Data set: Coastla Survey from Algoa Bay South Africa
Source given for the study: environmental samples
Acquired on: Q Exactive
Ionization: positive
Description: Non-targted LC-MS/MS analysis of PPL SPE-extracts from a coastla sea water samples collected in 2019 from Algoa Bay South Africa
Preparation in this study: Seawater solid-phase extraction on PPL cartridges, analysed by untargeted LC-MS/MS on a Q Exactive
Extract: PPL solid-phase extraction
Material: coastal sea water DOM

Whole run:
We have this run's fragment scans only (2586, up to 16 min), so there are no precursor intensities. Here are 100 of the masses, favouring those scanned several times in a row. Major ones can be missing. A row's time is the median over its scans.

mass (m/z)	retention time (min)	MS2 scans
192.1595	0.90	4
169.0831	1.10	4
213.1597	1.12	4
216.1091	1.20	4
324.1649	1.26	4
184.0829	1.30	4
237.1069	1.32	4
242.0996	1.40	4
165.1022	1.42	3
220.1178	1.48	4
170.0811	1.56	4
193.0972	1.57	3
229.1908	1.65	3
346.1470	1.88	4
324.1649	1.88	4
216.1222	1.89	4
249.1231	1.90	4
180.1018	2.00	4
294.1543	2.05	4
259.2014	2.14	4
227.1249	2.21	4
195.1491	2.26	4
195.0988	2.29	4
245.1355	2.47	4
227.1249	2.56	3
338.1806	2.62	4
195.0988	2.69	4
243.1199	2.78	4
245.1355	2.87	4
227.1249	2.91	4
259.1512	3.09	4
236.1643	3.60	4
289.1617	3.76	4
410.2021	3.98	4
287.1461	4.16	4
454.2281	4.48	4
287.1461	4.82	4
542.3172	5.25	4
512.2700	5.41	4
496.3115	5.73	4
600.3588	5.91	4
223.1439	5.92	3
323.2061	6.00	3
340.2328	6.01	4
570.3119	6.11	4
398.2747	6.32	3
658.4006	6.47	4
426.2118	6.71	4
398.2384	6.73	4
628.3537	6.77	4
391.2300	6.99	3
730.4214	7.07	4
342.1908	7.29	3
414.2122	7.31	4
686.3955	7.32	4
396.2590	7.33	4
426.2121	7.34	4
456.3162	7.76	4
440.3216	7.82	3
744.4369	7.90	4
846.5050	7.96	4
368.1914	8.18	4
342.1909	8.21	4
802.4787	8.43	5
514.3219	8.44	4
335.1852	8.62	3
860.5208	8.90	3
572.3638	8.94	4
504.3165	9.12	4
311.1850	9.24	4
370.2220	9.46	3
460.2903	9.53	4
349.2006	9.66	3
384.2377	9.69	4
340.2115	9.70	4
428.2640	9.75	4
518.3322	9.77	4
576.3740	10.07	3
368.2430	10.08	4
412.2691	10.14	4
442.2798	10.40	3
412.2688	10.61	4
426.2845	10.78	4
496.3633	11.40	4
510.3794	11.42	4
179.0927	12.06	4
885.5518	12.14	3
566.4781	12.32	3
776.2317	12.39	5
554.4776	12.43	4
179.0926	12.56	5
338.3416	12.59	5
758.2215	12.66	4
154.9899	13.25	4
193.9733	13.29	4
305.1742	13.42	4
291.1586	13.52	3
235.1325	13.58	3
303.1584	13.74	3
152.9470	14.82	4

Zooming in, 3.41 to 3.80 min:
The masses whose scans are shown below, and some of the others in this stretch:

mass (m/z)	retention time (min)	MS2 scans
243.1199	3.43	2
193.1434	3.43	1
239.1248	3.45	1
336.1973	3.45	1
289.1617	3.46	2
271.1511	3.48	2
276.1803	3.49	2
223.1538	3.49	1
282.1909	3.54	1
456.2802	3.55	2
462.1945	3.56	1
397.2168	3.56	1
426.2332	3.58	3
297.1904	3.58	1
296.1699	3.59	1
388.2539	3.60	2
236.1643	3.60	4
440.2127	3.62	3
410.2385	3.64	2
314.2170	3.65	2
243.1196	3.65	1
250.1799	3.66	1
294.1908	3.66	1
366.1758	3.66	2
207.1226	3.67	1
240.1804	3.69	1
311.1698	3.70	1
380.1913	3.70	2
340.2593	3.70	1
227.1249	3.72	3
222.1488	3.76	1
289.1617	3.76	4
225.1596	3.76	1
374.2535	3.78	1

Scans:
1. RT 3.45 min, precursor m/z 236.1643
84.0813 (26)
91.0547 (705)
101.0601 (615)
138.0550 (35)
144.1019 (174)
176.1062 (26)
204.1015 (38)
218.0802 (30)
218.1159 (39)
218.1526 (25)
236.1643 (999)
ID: Ion formula C14H22NO2+; adduct and structure open. Confidence 0.99.
Chance of each structure: 0.24 benzyl-(4-methoxy-4-oxobutyl)-dimethylazanium, COC(=O)CCC[N+](C)(C)Cc1ccccc1 as [M]+; 0.05 5-(1-phenylpropan-2-ylamino)pentanoic acid, CC(Cc1ccccc1)NCCCCC(=O)O as [M+H]+; 0.71 none of these
Assigned peaks: 91.0547 = C7H7+; 101.0601 = C5H9O2+; 138.0550 = C7H8NO2+; 144.1019 = C7H14NO2+; 236.1643 = precursor

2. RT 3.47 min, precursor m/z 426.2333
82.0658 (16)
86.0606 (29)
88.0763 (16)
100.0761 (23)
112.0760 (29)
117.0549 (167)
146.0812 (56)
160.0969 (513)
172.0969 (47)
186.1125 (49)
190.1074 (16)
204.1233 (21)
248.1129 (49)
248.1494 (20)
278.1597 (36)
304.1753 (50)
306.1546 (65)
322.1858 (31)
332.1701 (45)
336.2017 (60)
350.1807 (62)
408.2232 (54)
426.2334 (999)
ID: Best ion formula, uncertain: C18H36NO10+. Confidence 0.75.
Assigned peaks: 86.0606 = C4H8NO+; 100.0761 = C5H10NO+; 112.0760 = C6H10NO+; 117.0549 = C5H9O3+; 146.0812 = C6H12NO3+; 160.0969 = C7H14NO3+; 172.0969 = C8H14NO3+; 186.1125 = C9H16NO3+; 204.1233 = C9H18NO4+; 248.1129 = C10H18NO6+; 278.1597 = C12H24NO6+; 304.1753 = C14H26NO6+; 306.1546 = C13H24NO7+; 322.1858 = C14H28NO7+; 332.1701 = C15H26NO7+; 336.2017 = C15H30NO7+; 350.1807 = C15H28NO8+; 408.2232 = C18H34NO9+; 426.2334 = precursor

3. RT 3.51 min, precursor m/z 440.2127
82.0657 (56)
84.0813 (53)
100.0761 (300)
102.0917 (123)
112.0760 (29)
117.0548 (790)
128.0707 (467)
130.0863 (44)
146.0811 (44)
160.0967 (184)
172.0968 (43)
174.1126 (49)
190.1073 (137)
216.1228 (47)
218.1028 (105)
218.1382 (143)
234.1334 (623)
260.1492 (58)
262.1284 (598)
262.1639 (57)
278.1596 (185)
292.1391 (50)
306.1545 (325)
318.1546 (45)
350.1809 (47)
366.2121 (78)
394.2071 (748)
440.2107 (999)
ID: C18H34NO11+; most likely C18H33NO11 as [M+H]+. No structure assigned. Confidence 0.91.
Assigned peaks: 82.0657 = C5H8N+; 84.0813 = C5H10N+; 100.0761 = C5H10NO+; 102.0917 = C5H12NO+; 117.0548 = C5H9O3+; 128.0707 = C6H10NO2+; 130.0863 = C6H12NO2+; 146.0811 = C6H12NO3+; 160.0967 = C7H14NO3+; 172.0968 = C8H14NO3+; 174.1126 = C8H16NO3+; 190.1073 = C8H16NO4+; 216.1228 = C10H18NO4+; 218.1028 = C9H16NO5+; 218.1382 = C10H20NO4+; 234.1334 = C10H20NO5+; 260.1492 = C12H22NO5+; 262.1284 = C11H20NO6+; 278.1596 = C12H24NO6+; 292.1391 = C12H22NO7+; 306.1545 = C13H24NO7+; 318.1546 = C14H24NO7+; 350.1809 = C15H28NO8+; 366.2121 = C16H32NO8+; 394.2071 = C17H32NO9+; 440.2107 = precursor

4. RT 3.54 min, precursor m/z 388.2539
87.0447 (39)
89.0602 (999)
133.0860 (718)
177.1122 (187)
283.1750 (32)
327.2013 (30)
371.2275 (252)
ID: Octaethylene glycol, OCCOCCOCCOCCOCCOCCOCCOCCO; C16H34O9, [M+NH4]+. No standard was run. Confidence 0.91.
Chance of each structure for C16H34O9 [M+NH4]+: 0.91 Octaethylene glycol, OCCOCCOCCOCCOCCOCCOCCOCCO; 0.09 none of these
Assigned peaks: 89.0602 = C4H9O2+ from *CCOCCO; 133.0860 = C6H13O3+ from *CCOCCOCCO; 177.1122 = C8H17O4+ from *CCOCCOCCOCCO; 371.2275 = C16H35O9+

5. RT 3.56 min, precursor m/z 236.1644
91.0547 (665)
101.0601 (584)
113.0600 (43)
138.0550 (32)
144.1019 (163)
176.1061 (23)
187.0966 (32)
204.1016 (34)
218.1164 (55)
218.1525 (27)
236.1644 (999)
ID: Ion formula C14H22NO2+; adduct and structure open. Confidence 0.99.
Chance of each structure: 0.24 benzyl-(4-methoxy-4-oxobutyl)-dimethylazanium, COC(=O)CCC[N+](C)(C)Cc1ccccc1 as [M]+; 0.05 5-(1-phenylpropan-2-ylamino)pentanoic acid, CC(Cc1ccccc1)NCCCCC(=O)O as [M+H]+; 0.71 none of these
Assigned peaks: 91.0547 = C7H7+; 101.0601 = C5H9O2+; 113.0600 = C6H9O2+; 138.0550 = C7H8NO2+; 144.1019 = C7H14NO2+; 236.1644 = precursor

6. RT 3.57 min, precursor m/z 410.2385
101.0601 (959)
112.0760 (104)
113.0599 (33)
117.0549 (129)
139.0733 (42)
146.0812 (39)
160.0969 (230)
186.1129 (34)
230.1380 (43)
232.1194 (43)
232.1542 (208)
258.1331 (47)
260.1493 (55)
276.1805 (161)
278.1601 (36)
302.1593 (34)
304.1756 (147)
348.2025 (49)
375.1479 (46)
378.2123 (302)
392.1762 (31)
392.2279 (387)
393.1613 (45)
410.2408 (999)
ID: Formula only (level 4): ion C18H36NO9+; adduct uncertain.
Assigned peaks: 101.0601 = C5H9O2+; 112.0760 = C6H10NO+; 117.0549 = C5H9O3+; 146.0812 = C6H12NO3+; 160.0969 = C7H14NO3+; 232.1542 = C11H22NO4+; 260.1493 = C12H22NO5+; 276.1805 = C13H26NO5+; 304.1756 = C14H26NO6+; 348.2025 = C16H30NO7+; 378.2123 = C17H32NO8+; 392.2279 = C18H34NO8+; 410.2408 = precursor

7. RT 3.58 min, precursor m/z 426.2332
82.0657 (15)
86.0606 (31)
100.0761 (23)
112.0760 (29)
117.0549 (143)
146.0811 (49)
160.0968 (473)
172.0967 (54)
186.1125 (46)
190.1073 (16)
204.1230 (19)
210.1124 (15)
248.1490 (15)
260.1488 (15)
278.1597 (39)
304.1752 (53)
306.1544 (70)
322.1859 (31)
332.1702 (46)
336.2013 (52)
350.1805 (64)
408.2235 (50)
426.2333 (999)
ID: Best ion formula, uncertain: C18H36NO10+. Confidence 0.75.
Assigned peaks: 86.0606 = C4H8NO+; 100.0761 = C5H10NO+; 112.0760 = C6H10NO+; 117.0549 = C5H9O3+; 146.0811 = C6H12NO3+; 160.0968 = C7H14NO3+; 172.0967 = C8H14NO3+; 186.1125 = C9H16NO3+; 204.1230 = C9H18NO4+; 278.1597 = C12H24NO6+; 304.1752 = C14H26NO6+; 306.1544 = C13H24NO7+; 322.1859 = C14H28NO7+; 332.1702 = C15H26NO7+; 336.2013 = C15H30NO7+; 350.1805 = C15H28NO8+; 408.2235 = C18H34NO9+; 426.2333 = precursor

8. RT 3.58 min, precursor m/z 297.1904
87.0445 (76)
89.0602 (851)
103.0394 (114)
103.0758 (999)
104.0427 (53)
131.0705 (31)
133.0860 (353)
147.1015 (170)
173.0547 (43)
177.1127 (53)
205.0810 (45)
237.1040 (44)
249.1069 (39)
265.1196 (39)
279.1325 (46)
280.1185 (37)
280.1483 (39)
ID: C13H29O7+; most likely C13H28O7 as [M+H]+. No structure assigned. Confidence 0.97.
Chance of each structure for C13H28O7 [M+H]+: 0.46 hexaethylene glycol monomethyl ether, COCCOCCOCCOCCOCCOCCO; 0.54 none of these
Assigned peaks: 87.0445 = C4H7O2+; 89.0602 = C4H9O2+; 103.0394 = C4H7O3+; 103.0758 = C5H11O2+; 133.0860 = C6H13O3+; 147.1015 = C7H15O3+; 177.1127 = C8H17O4+

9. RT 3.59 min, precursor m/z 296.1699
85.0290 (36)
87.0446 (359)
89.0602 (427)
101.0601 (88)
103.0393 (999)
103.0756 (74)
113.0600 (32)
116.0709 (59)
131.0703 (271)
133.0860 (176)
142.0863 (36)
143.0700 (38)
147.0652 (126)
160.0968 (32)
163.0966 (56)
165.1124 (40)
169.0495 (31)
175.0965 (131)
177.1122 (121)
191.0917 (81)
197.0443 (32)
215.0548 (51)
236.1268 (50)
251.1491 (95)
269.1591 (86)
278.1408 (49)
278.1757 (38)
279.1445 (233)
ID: Ion formula C12H26NO7+; adduct and structure open. Confidence 0.91.
Assigned peaks: 87.0446 = C4H7O2+; 89.0602 = C4H9O2+; 101.0601 = C5H9O2+; 103.0393 = C4H7O3+; 103.0756 = C5H11O2+; 131.0703 = C6H11O3+; 133.0860 = C6H13O3+; 147.0652 = C6H11O4+; 163.0966 = C7H15O4+; 175.0965 = C8H15O4+; 177.1122 = C8H17O4+; 191.0917 = C8H15O5+; 251.1491 = C11H23O6+; 269.1591 = C11H25O7+; 279.1445 = C12H23O7+

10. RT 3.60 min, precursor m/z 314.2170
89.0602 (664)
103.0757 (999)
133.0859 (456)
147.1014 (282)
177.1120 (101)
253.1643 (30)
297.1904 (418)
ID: Elutes with scan 8, and together they fit one molecule, C13H28O7, as [M+H]+ there and [M+NH4]+ here. [M+NH4]+ of C13H28O7, probably hexaethylene glycol monomethyl ether, COCCOCCOCCOCCOCCOCCO. Confidence 0.80.
Chance of each structure for C13H28O7 [M+NH4]+: 0.80 hexaethylene glycol monomethyl ether, COCCOCCOCCOCCOCCOCCO; 0.20 none of these
Assigned peaks: 89.0602 = C4H9O2+; 103.0757 = C5H11O2+ from *CCOCCOC; 133.0859 = C6H13O3+; 147.1014 = C7H15O3+ from *CCOCCOCCOC; 297.1904 = C13H29O7+

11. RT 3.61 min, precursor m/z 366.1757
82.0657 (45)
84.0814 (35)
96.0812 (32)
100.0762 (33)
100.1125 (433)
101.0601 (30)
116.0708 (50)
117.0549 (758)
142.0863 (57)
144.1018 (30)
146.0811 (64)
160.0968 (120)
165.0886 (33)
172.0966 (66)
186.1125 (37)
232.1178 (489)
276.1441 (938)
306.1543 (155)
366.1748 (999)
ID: [M+H]+ of C15H27NO9; a weak lead is COC(=O)COCCN(CCOCOC(C)=O)CCOCC(=O)OC or something close to it. Confidence 0.50. Class: Carboxylic acids and derivatives.
Assigned peaks: 82.0657 = C5H8N+; 100.1125 = C6H14N+; 116.0708 = C5H10NO2+; 117.0549 = C5H9O3+; 142.0863 = C7H12NO2+; 146.0811 = C6H12NO3+; 160.0968 = C7H14NO3+; 172.0966 = C8H14NO3+; 232.1178 = C10H18NO5+; 276.1441 = C12H22NO6+; 306.1543 = C13H24NO7+; 366.1748 = precursor

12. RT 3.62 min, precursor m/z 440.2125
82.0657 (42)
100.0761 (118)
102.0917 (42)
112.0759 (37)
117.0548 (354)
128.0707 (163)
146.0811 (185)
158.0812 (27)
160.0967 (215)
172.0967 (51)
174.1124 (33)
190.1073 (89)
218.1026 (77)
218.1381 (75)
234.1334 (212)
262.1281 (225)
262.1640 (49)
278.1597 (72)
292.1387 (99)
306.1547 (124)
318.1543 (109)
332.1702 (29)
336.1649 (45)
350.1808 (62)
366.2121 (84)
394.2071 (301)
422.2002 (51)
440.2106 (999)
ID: C18H34NO11+; most likely C18H33NO11 as [M+H]+. No structure assigned. Confidence 0.91.
Assigned peaks: 82.0657 = C5H8N+; 100.0761 = C5H10NO+; 102.0917 = C5H12NO+; 112.0759 = C6H10NO+; 117.0548 = C5H9O3+; 128.0707 = C6H10NO2+; 146.0811 = C6H12NO3+; 158.0812 = C7H12NO3+; 160.0967 = C7H14NO3+; 172.0967 = C8H14NO3+; 174.1124 = C8H16NO3+; 190.1073 = C8H16NO4+; 218.1026 = C9H16NO5+; 218.1381 = C10H20NO4+; 234.1334 = C10H20NO5+; 262.1281 = C11H20NO6+; 278.1597 = C12H24NO6+; 292.1387 = C12H22NO7+; 306.1547 = C13H24NO7+; 318.1543 = C14H24NO7+; 332.1702 = C15H26NO7+; 336.1649 = C14H26NO8+; 350.1808 = C15H28NO8+; 366.2121 = C16H32NO8+; 394.2071 = C17H32NO9+; 440.2106 = precursor

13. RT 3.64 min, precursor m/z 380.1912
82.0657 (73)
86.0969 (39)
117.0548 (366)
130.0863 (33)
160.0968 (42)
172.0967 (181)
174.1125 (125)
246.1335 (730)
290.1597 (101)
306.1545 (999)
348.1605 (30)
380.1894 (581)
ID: Ranked ion formulas (unconfirmed): C16H30NO9+, score 0.87. Assuming C16H30NO9+: fragments: 306.1545 C13H24NO7+, 290.1597 C13H24NO6+, 246.1335 C11H20NO5+, 174.1125 C8H16NO3+, 172.0967 C8H14NO3+, 160.0968 C7H14NO3+, 117.0548 C5H9O3+. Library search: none.

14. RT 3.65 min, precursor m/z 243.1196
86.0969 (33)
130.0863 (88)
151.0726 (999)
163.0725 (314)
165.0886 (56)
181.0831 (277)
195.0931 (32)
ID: Best ion formula, uncertain: C8H15N6O3+. Confidence 0.61.
Assigned peaks: 163.0725 = C6H7N6+; 165.0886 = C6H9N6+; 181.0831 = C6H9N6O+

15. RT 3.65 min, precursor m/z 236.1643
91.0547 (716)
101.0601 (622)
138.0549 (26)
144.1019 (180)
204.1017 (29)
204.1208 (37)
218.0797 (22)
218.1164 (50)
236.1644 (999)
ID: Ion formula C14H22NO2+; adduct and structure open. Confidence 0.99.
Chance of each structure: 0.24 benzyl-(4-methoxy-4-oxobutyl)-dimethylazanium, COC(=O)CCC[N+](C)(C)Cc1ccccc1 as [M]+; 0.05 5-(1-phenylpropan-2-ylamino)pentanoic acid, CC(Cc1ccccc1)NCCCCC(=O)O as [M+H]+; 0.71 none of these
Assigned peaks: 91.0547 = C7H7+; 101.0601 = C5H9O2+; 144.1019 = C7H14NO2+; 236.1644 = precursor

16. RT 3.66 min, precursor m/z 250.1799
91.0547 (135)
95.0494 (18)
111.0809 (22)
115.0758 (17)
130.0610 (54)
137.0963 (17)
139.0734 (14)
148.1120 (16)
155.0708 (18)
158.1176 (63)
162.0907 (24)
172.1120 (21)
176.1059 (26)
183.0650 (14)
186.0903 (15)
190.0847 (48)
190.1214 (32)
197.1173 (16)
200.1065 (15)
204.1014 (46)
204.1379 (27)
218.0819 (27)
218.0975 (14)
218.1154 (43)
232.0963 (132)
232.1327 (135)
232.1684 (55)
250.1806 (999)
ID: C15H24NO2+; most likely C15H23NO2 as [M+H]+. No structure assigned.

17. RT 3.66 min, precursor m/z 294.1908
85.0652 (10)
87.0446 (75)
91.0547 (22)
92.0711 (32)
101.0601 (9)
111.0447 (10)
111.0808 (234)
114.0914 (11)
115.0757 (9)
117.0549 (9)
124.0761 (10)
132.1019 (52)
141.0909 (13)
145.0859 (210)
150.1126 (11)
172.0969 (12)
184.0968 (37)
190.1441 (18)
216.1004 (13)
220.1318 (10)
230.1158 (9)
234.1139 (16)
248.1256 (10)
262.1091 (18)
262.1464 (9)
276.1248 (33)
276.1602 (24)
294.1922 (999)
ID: Best ion formula, uncertain: C13H28NO6+. Confidence 0.56.
Assigned peaks: 85.0652 = C5H9O+; 87.0446 = C4H7O2+; 91.0547 = C7H7+; 92.0711 = C3H10NO2+; 111.0447 = C6H7O2+; 111.0808 = C7H11O+; 114.0914 = C6H12NO+; 124.0761 = C7H10NO+; 132.1019 = C6H14NO2+; 141.0909 = C8H13O2+; 145.0859 = C7H13O3+; 150.1126 = C6H16NO3+; 190.1441 = C9H20NO3+; 294.1922 = precursor

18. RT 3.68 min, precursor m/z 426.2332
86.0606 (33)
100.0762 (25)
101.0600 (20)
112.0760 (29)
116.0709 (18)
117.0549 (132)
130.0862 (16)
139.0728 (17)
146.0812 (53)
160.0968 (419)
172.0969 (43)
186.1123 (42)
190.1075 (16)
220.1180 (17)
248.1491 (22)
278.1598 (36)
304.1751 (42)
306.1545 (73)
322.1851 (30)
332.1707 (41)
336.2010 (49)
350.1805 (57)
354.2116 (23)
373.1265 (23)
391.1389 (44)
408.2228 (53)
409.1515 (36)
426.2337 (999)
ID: Best ion formula, uncertain: C18H36NO10+. Confidence 0.75.
Assigned peaks: 86.0606 = C4H8NO+; 100.0762 = C5H10NO+; 101.0600 = C5H9O2+; 112.0760 = C6H10NO+; 116.0709 = C5H10NO2+; 117.0549 = C5H9O3+; 146.0812 = C6H12NO3+; 160.0968 = C7H14NO3+; 172.0969 = C8H14NO3+; 186.1123 = C9H16NO3+; 220.1180 = C9H18NO5+; 248.1491 = C11H22NO5+; 278.1598 = C12H24NO6+; 304.1751 = C14H26NO6+; 306.1545 = C13H24NO7+; 332.1707 = C15H26NO7+; 350.1805 = C15H28NO8+; 408.2228 = C18H34NO9+; 426.2337 = precursor

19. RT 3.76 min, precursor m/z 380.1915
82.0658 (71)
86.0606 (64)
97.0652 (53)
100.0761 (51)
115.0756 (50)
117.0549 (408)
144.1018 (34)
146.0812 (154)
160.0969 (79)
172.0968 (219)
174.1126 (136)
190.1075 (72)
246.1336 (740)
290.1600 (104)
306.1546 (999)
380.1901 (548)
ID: C16H30NO9+; most likely C16H29NO9 as [M+H]+. No structure assigned. Confidence 0.93.
Assigned peaks: 82.0658 = C5H8N+; 86.0606 = C4H8NO+; 97.0652 = C6H9O+; 100.0761 = C5H10NO+; 115.0756 = C6H11O2+; 117.0549 = C5H9O3+; 146.0812 = C6H12NO3+; 160.0969 = C7H14NO3+; 172.0968 = C8H14NO3+; 174.1126 = C8H16NO3+; 190.1075 = C8H16NO4+; 246.1336 = C11H20NO5+; 290.1600 = C13H24NO6+; 306.1546 = C13H24NO7+; 380.1901 = precursor

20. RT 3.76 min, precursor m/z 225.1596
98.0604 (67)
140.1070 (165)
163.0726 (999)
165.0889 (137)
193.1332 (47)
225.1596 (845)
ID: Best ion formula, uncertain: C12H21N2O2+. Another ion of the same compound would help confirm this. Much of the strong signal is not assigned to this ion.

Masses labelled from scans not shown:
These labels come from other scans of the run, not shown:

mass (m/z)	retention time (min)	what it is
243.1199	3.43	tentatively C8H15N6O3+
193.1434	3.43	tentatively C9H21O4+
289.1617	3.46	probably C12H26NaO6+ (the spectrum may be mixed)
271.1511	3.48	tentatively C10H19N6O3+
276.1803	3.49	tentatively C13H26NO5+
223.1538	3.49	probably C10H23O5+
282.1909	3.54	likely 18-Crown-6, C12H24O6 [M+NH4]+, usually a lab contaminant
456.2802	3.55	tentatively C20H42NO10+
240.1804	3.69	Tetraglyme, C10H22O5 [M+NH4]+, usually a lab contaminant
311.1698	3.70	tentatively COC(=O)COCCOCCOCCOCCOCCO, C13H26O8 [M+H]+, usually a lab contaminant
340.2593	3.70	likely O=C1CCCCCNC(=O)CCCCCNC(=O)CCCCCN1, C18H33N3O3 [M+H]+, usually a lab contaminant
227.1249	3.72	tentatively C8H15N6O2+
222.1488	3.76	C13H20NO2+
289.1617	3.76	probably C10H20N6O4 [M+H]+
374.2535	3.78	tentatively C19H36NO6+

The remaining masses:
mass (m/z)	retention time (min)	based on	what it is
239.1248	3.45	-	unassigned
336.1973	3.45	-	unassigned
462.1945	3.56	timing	probably [M+Na]+ of the molecule that gives 440.2127 (C18H33NO11), in a PEG-type series, so probably a contaminant
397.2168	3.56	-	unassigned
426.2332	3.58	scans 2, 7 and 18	tentatively C18H36NO10+
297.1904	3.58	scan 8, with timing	probably [M+H]+ of the molecule that gives 314.2170 (likely hexaethylene glycol monomethyl ether), usually a lab contaminant
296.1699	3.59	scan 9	C12H26NO7+
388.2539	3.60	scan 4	Octaethylene glycol, C16H34O9 [M+NH4]+, usually a lab contaminant
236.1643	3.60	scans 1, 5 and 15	C14H22NO2+
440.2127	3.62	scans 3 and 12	probably C18H33NO11 [M+H]+, in a PEG-type series, so probably a contaminant
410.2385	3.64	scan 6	C18H36NO9+
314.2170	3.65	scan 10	likely hexaethylene glycol monomethyl ether, C13H28O7 [M+NH4]+, usually a lab contaminant
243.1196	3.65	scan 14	tentatively C8H15N6O3+
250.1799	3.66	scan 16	probably C15H23NO2 [M+H]+
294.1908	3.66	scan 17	tentatively C13H28NO6+
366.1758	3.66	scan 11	tentatively COC(=O)COCCN(CCOCOC(C)=O)CCOCC(=O)OC or an isomer, C15H27NO9 [M+H]+
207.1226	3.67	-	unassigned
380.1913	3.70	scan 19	probably C16H29NO9 [M+H]+
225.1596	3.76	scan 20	tentatively C12H21N2O2+ (the spectrum may be mixed)

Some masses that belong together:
- At 3.62 min, 2 masses probably come from one molecule, C18H33NO11, in a PEG-type series, so probably a contaminant: 440.2127 [M+H]+ and 462.1945 [M+Na]+.
- At 3.65 min, 2 masses probably come from one molecule, likely hexaethylene glycol monomethyl ether (C13H28O7), usually a lab contaminant: 314.2170 [M+NH4]+ and 297.1904 [M+H]+.